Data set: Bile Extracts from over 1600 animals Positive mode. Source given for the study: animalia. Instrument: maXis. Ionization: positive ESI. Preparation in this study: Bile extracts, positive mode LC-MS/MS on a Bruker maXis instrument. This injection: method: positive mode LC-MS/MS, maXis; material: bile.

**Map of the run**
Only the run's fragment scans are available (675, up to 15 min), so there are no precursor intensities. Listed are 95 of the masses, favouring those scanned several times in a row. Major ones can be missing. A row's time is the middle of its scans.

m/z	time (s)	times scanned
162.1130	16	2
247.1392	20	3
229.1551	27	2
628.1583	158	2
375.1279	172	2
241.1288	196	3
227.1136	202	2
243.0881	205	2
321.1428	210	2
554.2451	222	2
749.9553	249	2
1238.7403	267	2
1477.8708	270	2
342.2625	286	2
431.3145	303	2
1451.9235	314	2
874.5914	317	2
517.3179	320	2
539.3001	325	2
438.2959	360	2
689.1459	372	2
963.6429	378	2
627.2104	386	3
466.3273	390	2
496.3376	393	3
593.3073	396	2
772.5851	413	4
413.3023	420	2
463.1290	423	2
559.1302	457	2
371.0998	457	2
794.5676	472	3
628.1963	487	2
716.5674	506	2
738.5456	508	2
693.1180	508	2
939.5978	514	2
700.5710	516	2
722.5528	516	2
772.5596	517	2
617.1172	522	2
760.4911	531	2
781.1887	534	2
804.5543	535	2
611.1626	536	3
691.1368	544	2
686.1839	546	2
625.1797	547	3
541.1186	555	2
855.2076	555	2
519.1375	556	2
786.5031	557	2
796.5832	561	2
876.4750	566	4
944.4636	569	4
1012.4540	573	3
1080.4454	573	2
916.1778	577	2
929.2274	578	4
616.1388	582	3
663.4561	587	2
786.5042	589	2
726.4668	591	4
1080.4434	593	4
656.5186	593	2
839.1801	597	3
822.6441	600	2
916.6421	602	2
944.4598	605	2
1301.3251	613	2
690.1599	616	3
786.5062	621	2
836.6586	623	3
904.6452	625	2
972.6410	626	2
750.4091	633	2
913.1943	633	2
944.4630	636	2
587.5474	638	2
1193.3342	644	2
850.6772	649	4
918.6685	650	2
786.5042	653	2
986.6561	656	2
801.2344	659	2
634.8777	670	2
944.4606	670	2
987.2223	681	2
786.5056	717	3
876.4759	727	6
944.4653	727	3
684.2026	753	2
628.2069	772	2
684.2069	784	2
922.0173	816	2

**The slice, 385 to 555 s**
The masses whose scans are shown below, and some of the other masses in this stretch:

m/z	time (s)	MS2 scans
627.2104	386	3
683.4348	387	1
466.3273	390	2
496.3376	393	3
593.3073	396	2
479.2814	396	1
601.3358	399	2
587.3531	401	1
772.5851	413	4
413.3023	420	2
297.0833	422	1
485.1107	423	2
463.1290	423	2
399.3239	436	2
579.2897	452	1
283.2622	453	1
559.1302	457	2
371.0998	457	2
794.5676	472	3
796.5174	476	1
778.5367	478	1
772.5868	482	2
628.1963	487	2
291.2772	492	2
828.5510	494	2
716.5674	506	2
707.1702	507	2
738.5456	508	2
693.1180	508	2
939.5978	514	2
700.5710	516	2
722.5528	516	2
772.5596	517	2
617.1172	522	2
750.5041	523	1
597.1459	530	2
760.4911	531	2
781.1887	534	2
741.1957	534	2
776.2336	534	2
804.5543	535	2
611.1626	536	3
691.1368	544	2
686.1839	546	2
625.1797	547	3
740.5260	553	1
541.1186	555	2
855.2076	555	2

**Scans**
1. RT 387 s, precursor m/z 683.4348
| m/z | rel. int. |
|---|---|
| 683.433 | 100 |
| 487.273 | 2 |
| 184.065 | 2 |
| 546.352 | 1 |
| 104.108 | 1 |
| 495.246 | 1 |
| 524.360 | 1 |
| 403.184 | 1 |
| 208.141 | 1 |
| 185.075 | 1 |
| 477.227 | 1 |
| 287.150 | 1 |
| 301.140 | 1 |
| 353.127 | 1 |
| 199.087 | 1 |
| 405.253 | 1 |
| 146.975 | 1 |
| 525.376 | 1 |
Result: Tentative composition C35H64NaO11+. This ion alone may not settle the call.

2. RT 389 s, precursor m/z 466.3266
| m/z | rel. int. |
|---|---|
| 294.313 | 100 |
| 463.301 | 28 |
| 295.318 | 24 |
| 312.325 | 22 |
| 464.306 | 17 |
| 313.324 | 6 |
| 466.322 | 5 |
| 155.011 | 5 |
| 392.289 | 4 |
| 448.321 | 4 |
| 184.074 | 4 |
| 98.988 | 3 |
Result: Composition C23H49NO6P+; not identified further. This scan alone may not settle the call.

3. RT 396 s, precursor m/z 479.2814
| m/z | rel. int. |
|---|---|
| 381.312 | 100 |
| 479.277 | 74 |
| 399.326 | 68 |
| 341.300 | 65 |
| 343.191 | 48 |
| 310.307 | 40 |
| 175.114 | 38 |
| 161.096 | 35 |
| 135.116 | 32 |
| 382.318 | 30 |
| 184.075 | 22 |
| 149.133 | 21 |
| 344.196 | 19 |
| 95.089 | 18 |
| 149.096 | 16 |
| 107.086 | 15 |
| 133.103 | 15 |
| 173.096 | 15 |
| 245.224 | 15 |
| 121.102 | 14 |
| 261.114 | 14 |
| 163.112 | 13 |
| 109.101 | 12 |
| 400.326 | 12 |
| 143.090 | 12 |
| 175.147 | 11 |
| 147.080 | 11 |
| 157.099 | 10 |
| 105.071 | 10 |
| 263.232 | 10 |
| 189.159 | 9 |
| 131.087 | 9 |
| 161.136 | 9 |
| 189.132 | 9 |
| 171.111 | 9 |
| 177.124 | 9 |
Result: Losses from the precursor: SO3 to 399.326. Low-mass fragments fit 149.133 C11H17+, 121.102 C9H13+, 107.086 C8H11+, 105.071 C8H9+.

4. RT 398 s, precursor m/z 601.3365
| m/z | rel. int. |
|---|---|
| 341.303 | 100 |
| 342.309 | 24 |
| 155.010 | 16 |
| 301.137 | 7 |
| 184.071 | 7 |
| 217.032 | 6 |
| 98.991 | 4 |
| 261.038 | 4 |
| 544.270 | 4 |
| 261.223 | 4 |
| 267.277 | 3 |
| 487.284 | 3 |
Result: Likely the lipid LPI 18:0 (C27H53O12P, [M+H]+). (p = 0.72).
Peaks: 155.010 = C3H8O5P+; 341.303 = C21H41O3+

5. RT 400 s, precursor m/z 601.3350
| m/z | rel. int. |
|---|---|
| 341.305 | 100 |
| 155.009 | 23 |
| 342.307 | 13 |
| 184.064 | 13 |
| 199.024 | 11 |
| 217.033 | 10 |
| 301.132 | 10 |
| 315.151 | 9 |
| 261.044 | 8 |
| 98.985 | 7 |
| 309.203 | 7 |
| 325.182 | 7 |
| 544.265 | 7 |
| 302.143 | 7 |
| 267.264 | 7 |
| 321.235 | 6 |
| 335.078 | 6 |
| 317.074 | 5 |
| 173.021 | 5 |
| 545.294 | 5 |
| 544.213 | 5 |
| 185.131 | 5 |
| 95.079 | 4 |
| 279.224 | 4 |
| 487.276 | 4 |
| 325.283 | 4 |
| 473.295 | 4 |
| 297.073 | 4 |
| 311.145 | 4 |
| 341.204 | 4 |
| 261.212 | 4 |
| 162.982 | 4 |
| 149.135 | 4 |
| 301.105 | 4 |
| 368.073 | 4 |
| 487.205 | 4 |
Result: Likely the lipid LPI 18:0 (C27H53O12P, [M+H]+). (p = 0.76).
Peaks: 98.985 = H4O4P+; 155.009 = C3H8O5P+; 173.021 = C3H10O6P+; 185.131 = C14H17+; 199.024 = C8H7O6+; 217.033 = C8H9O7+; 325.182 = C21H25O3+; 341.305 = C21H41O3+

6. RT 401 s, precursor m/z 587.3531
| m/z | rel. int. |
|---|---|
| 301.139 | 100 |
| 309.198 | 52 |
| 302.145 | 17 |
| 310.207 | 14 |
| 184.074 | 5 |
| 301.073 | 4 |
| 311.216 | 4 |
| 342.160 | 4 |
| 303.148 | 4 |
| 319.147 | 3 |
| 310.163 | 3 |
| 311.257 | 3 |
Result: Tentative composition C34H51O8+. This scan alone may not settle the call. Much of the strong signal is not assigned to this ion.

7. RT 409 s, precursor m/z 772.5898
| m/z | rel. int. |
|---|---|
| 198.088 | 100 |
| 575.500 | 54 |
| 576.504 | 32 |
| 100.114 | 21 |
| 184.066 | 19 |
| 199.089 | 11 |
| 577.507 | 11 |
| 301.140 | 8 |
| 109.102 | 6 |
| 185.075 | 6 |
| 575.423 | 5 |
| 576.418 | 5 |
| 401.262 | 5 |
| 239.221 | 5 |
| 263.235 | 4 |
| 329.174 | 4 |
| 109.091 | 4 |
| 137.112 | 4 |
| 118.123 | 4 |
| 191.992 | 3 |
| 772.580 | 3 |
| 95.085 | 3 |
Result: Likely formula C43H82NO8P ([M+H]+, ion C43H83NO8P+). (p = 0.90). Likely class: Glycerophospholipids.
Peaks: 109.102 = C8H13+; 198.088 = C6H17NO4P+; 263.235 = C18H31O+; 301.140 = C11H26O7P+; 772.580 = C43H83NO8P+ (precursor)

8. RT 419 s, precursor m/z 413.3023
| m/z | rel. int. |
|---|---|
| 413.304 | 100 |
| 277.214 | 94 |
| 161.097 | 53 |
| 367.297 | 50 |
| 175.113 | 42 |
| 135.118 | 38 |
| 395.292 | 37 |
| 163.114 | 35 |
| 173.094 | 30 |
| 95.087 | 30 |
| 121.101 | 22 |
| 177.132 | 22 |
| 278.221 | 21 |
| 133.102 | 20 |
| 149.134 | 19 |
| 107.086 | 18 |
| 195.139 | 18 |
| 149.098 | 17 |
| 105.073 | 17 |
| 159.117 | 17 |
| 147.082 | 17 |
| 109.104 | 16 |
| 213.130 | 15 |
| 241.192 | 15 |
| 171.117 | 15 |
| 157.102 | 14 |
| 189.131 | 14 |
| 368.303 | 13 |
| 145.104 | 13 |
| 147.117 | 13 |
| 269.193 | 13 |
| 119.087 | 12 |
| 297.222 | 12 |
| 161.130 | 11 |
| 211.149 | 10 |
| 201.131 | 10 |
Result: Likely formula C27H40O3 ([M+H]+, ion C27H41O3+). (p = 0.91). Likely class: Steroids and steroid derivatives.
Chance of each structure for C27H40O3 [M+H]+: CC(CCCC(C)C1CCC2C3C=CC4=CC(=O)CCC4(C)C3CCC12C)C(=O)O (in silico) 15%; COC(=O)CCCCC(C)C1CCC2C3C=CC4=CC(=O)CCC4(C)C3CCC12C 4%; none of these 81%
Peaks: 95.087 = C7H11+; 107.086 = C8H11+; 121.101 = C9H13+; 133.102 = C10H13+; 135.118 = C10H15+; 147.117 = C11H15+; 149.134 = C11H17+; 157.102 = C12H13+; 159.117 = C12H15+; 161.097 = C11H13O+; 171.117 = C13H15+; 175.113 = C12H15O+; 195.139 = C12H19O2+; 211.149 = C16H19+; 297.222 = C21H29O+; 367.297 = C26H39O+ (loss of CH2O2); 395.292 = C27H39O2+ (loss of H2O); 413.304 = C27H41O3+ (precursor)

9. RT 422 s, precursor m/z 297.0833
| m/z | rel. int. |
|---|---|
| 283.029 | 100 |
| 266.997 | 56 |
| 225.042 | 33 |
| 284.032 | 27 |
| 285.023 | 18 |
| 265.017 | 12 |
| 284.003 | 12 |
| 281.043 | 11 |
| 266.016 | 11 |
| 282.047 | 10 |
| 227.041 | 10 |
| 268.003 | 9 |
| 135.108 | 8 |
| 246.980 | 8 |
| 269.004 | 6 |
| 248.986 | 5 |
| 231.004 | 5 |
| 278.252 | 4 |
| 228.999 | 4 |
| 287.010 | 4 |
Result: Tentative composition C14H12F3N2O2+. This scan alone may not settle the call. Much of the strong signal is not assigned to this ion.

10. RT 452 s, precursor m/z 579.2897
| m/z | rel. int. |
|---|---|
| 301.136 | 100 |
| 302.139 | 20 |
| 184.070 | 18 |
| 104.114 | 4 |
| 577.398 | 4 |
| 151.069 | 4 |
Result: Tentative composition C32H44NaO8+. This scan alone may not settle the call. Much of the strong signal is not assigned to this ion.

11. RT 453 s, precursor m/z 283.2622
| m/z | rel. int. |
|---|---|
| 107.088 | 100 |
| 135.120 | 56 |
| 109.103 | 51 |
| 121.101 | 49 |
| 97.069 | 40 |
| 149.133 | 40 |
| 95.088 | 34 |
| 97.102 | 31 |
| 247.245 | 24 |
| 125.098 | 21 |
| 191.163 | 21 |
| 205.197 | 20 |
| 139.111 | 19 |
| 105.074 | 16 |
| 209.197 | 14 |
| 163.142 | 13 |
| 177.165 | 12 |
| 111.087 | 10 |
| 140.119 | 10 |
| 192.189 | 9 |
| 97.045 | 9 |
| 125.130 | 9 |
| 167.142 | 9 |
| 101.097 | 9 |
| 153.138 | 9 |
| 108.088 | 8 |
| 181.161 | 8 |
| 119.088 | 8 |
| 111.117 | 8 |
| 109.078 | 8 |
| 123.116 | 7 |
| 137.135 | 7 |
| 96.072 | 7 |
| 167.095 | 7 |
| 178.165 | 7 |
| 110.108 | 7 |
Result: Composition C18H35O2+; not identified further. This scan alone may not settle the call. Much of the strong signal is not assigned to this ion.

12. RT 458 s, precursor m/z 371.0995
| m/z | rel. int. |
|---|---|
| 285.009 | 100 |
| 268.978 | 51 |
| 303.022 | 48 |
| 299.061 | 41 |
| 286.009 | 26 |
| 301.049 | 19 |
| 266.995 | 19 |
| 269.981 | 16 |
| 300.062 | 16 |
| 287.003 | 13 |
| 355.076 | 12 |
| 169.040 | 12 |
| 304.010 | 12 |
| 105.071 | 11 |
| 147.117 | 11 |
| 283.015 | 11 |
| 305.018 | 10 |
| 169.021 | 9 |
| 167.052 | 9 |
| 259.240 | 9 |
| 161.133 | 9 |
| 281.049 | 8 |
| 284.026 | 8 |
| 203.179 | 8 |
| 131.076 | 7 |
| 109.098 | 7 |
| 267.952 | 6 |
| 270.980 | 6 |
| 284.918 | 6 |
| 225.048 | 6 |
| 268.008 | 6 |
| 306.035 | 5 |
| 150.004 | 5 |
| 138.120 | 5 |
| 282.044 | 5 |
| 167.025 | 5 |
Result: Likely siloxane background ion. (p = 0.95)

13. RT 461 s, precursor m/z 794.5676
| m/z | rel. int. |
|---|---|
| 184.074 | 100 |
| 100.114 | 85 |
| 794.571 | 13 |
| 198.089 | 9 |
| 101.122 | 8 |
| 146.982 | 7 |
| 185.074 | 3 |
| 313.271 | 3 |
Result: Tentative composition C45H81NO8P+.
Peaks: 184.074 = C5H15NO4P+; 198.089 = C6H17NO4P+; 794.571 = C45H81NO8P+ (precursor)

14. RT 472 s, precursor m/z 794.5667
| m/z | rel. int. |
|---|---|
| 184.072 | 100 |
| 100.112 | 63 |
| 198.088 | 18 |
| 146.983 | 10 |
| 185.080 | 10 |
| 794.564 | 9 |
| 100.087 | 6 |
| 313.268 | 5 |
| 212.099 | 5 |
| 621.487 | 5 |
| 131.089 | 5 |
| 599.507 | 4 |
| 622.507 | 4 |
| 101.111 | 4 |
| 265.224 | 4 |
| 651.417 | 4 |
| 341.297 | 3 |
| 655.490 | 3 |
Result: Likely formula C45H80NO8P ([M+H]+, ion C45H81NO8P+). (p = 0.76). Likely class: Glycerophospholipids.
Peaks: 100.112 = C6H14N+; 184.072 = C5H15NO4P+; 185.080 = C9H13O4+; 198.088 = C6H17NO4P+; 599.507 = C39H67O4+; 621.487 = C34H70O7P+; 794.564 = C45H81NO8P+ (precursor)

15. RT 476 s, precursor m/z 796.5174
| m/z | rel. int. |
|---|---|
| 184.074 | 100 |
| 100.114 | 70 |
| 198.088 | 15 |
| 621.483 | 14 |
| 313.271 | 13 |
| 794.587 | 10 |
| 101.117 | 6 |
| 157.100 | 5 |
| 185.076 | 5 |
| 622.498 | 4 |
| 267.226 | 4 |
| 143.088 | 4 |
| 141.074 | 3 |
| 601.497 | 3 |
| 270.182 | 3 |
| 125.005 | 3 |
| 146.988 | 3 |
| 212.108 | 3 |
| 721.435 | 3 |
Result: Tentatively the lipid PE 38:6;O2 (C43H74NO10P, [M+H]+). This scan alone may not settle the call. (p = 0.55).
Peaks: 100.114 = C6H14N+; 184.074 = C5H15NO4P+; 198.088 = C6H17NO4P+; 313.271 = C19H37O3+

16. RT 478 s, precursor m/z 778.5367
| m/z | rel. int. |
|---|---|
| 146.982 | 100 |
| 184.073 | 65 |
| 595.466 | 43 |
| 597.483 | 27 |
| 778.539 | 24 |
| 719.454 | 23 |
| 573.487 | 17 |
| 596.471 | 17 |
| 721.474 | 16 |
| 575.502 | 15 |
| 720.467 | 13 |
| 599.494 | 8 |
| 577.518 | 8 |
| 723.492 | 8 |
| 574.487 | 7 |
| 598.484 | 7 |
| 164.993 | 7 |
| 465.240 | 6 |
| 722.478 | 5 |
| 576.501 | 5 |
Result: Composition C44H77NO8P+; not identified further. (p = 0.99). Likely class: Glycerophospholipids.
Peaks: 184.073 = C5H15NO4P+; 465.240 = C25H38O6P+; 573.487 = C37H65O4+; 575.502 = C37H67O4+; 576.501 = C36H66NO4+; 577.518 = C37H69O4+; 720.467 = C40H67NO8P+ (loss of C4H10); 723.492 = C41H72O8P+ (loss of C3H5N); 778.539 = C44H77NO8P+ (precursor)

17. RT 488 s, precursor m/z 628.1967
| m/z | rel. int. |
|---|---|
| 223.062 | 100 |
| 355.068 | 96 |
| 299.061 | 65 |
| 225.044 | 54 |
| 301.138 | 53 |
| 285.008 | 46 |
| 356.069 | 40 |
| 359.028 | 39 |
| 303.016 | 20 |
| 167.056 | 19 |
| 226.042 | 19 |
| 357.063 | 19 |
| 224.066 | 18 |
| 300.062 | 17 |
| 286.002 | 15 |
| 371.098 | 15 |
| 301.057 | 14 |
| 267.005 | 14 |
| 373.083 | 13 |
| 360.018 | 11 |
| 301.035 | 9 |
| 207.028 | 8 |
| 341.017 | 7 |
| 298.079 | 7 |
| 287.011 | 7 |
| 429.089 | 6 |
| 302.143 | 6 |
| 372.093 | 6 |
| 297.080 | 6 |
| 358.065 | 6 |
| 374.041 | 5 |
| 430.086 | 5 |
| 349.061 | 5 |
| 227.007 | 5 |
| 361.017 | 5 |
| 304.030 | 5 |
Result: Likely siloxane background ion. (p = 0.95)

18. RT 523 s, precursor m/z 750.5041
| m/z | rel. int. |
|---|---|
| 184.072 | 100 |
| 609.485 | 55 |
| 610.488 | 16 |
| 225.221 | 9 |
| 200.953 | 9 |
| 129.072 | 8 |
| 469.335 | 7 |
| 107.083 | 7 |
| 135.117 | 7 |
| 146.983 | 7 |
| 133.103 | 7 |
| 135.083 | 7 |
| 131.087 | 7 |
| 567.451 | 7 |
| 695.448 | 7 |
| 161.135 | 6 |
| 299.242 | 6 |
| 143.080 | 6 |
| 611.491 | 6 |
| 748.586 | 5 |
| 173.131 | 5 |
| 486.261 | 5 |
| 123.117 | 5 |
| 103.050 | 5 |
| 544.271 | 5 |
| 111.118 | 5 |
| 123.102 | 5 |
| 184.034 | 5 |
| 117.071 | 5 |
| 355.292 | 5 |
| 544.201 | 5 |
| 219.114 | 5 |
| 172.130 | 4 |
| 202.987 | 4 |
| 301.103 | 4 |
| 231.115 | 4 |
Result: Tentative composition C42H73NO8P+. (p = 0.80). Likely class: Glycerophospholipids.
Peaks: 111.118 = C8H15+; 123.117 = C9H15+; 131.087 = C10H11+; 135.117 = C10H15+; 146.983 = C4H4O4P+; 184.072 = C5H15NO4P+; 219.114 = C10H20O3P+; 225.221 = C15H29O+; 469.335 = C30H45O4+; 486.261 = C24H41NO7P+

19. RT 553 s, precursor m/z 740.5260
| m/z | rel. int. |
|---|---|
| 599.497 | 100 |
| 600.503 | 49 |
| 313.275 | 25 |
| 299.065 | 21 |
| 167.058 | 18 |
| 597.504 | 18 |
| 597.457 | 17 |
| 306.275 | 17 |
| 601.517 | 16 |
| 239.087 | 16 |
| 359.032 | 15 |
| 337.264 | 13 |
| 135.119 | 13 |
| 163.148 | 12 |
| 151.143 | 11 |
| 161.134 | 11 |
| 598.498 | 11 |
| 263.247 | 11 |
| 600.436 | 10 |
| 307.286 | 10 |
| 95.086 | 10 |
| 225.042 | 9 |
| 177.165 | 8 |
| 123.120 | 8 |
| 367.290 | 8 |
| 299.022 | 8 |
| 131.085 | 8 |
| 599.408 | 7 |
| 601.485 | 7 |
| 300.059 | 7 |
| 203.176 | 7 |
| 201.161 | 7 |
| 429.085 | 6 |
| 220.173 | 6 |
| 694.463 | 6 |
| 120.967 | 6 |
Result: Tentative composition C41H75NO8P+. (p = 0.59). Likely class: Glycerophospholipids.
Peaks: 95.086 = C7H11+; 120.967 = C2H2O4P+; 131.085 = C10H11+; 161.134 = C12H17+; 163.148 = C12H19+; 177.165 = C13H21+; 239.087 = C19H11+; 299.065 = C13H16O6P+; 313.275 = C19H37O3+; 597.457 = C38H61O5+; 598.498 = C35H69NO4P+; 599.408 = C33H60O7P+; 600.436 = C33H63NO6P+; 601.485 = C38H65O5+; 601.517 = C39H69O4+

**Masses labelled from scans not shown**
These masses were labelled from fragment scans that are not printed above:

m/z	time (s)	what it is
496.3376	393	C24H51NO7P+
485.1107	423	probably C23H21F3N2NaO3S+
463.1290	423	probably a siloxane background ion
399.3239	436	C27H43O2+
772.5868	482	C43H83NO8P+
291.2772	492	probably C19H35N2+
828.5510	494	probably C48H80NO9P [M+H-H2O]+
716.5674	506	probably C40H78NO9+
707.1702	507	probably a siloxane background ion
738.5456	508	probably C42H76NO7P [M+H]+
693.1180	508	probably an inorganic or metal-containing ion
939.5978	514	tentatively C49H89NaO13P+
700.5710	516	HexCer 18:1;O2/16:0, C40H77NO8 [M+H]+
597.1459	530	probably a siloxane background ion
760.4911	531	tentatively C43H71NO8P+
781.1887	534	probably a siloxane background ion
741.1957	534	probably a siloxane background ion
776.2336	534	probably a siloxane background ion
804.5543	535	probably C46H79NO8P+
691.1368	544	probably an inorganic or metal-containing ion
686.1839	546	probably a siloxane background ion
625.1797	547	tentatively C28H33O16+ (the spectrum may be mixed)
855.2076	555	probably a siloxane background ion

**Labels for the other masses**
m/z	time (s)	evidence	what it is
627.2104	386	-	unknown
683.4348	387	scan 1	tentatively C35H64NaO11+
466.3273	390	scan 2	probably C23H49NO6P+
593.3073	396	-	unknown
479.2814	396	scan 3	unknown
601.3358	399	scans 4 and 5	likely LPI 18:0, C27H53O12P [M+H]+
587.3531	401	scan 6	tentatively C34H51O8+ (the spectrum may be mixed)
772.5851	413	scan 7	probably C43H82NO8P [M+H]+
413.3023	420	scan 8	probably C27H40O3 [M+H]+
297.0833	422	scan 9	tentatively C14H12F3N2O2+ (the spectrum may be mixed)
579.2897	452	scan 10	tentatively C32H44NaO8+ (the spectrum may be mixed)
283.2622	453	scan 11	probably C18H35O2+ (the spectrum may be mixed)
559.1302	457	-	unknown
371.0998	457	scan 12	probably a siloxane background ion
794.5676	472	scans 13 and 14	probably C45H80NO8P [M+H]+
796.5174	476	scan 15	tentatively PE 38:6;O2, C43H74NO10P [M+H]+
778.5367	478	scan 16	C44H77NO8P+
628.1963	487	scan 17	probably a siloxane background ion
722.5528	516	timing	probably [M+Na]+ of the molecule that gives 700.5710 (HexCer 18:1;O2/16:0)
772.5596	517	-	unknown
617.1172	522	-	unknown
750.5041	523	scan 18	tentatively C42H73NO8P+
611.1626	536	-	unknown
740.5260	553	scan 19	tentatively C41H75NO8P+
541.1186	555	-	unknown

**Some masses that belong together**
- At 516 s, 2 masses probably come from one molecule, HexCer 18:1;O2/16:0 (C40H77NO8): 700.5710 [M+H]+ and 722.5528 [M+Na]+.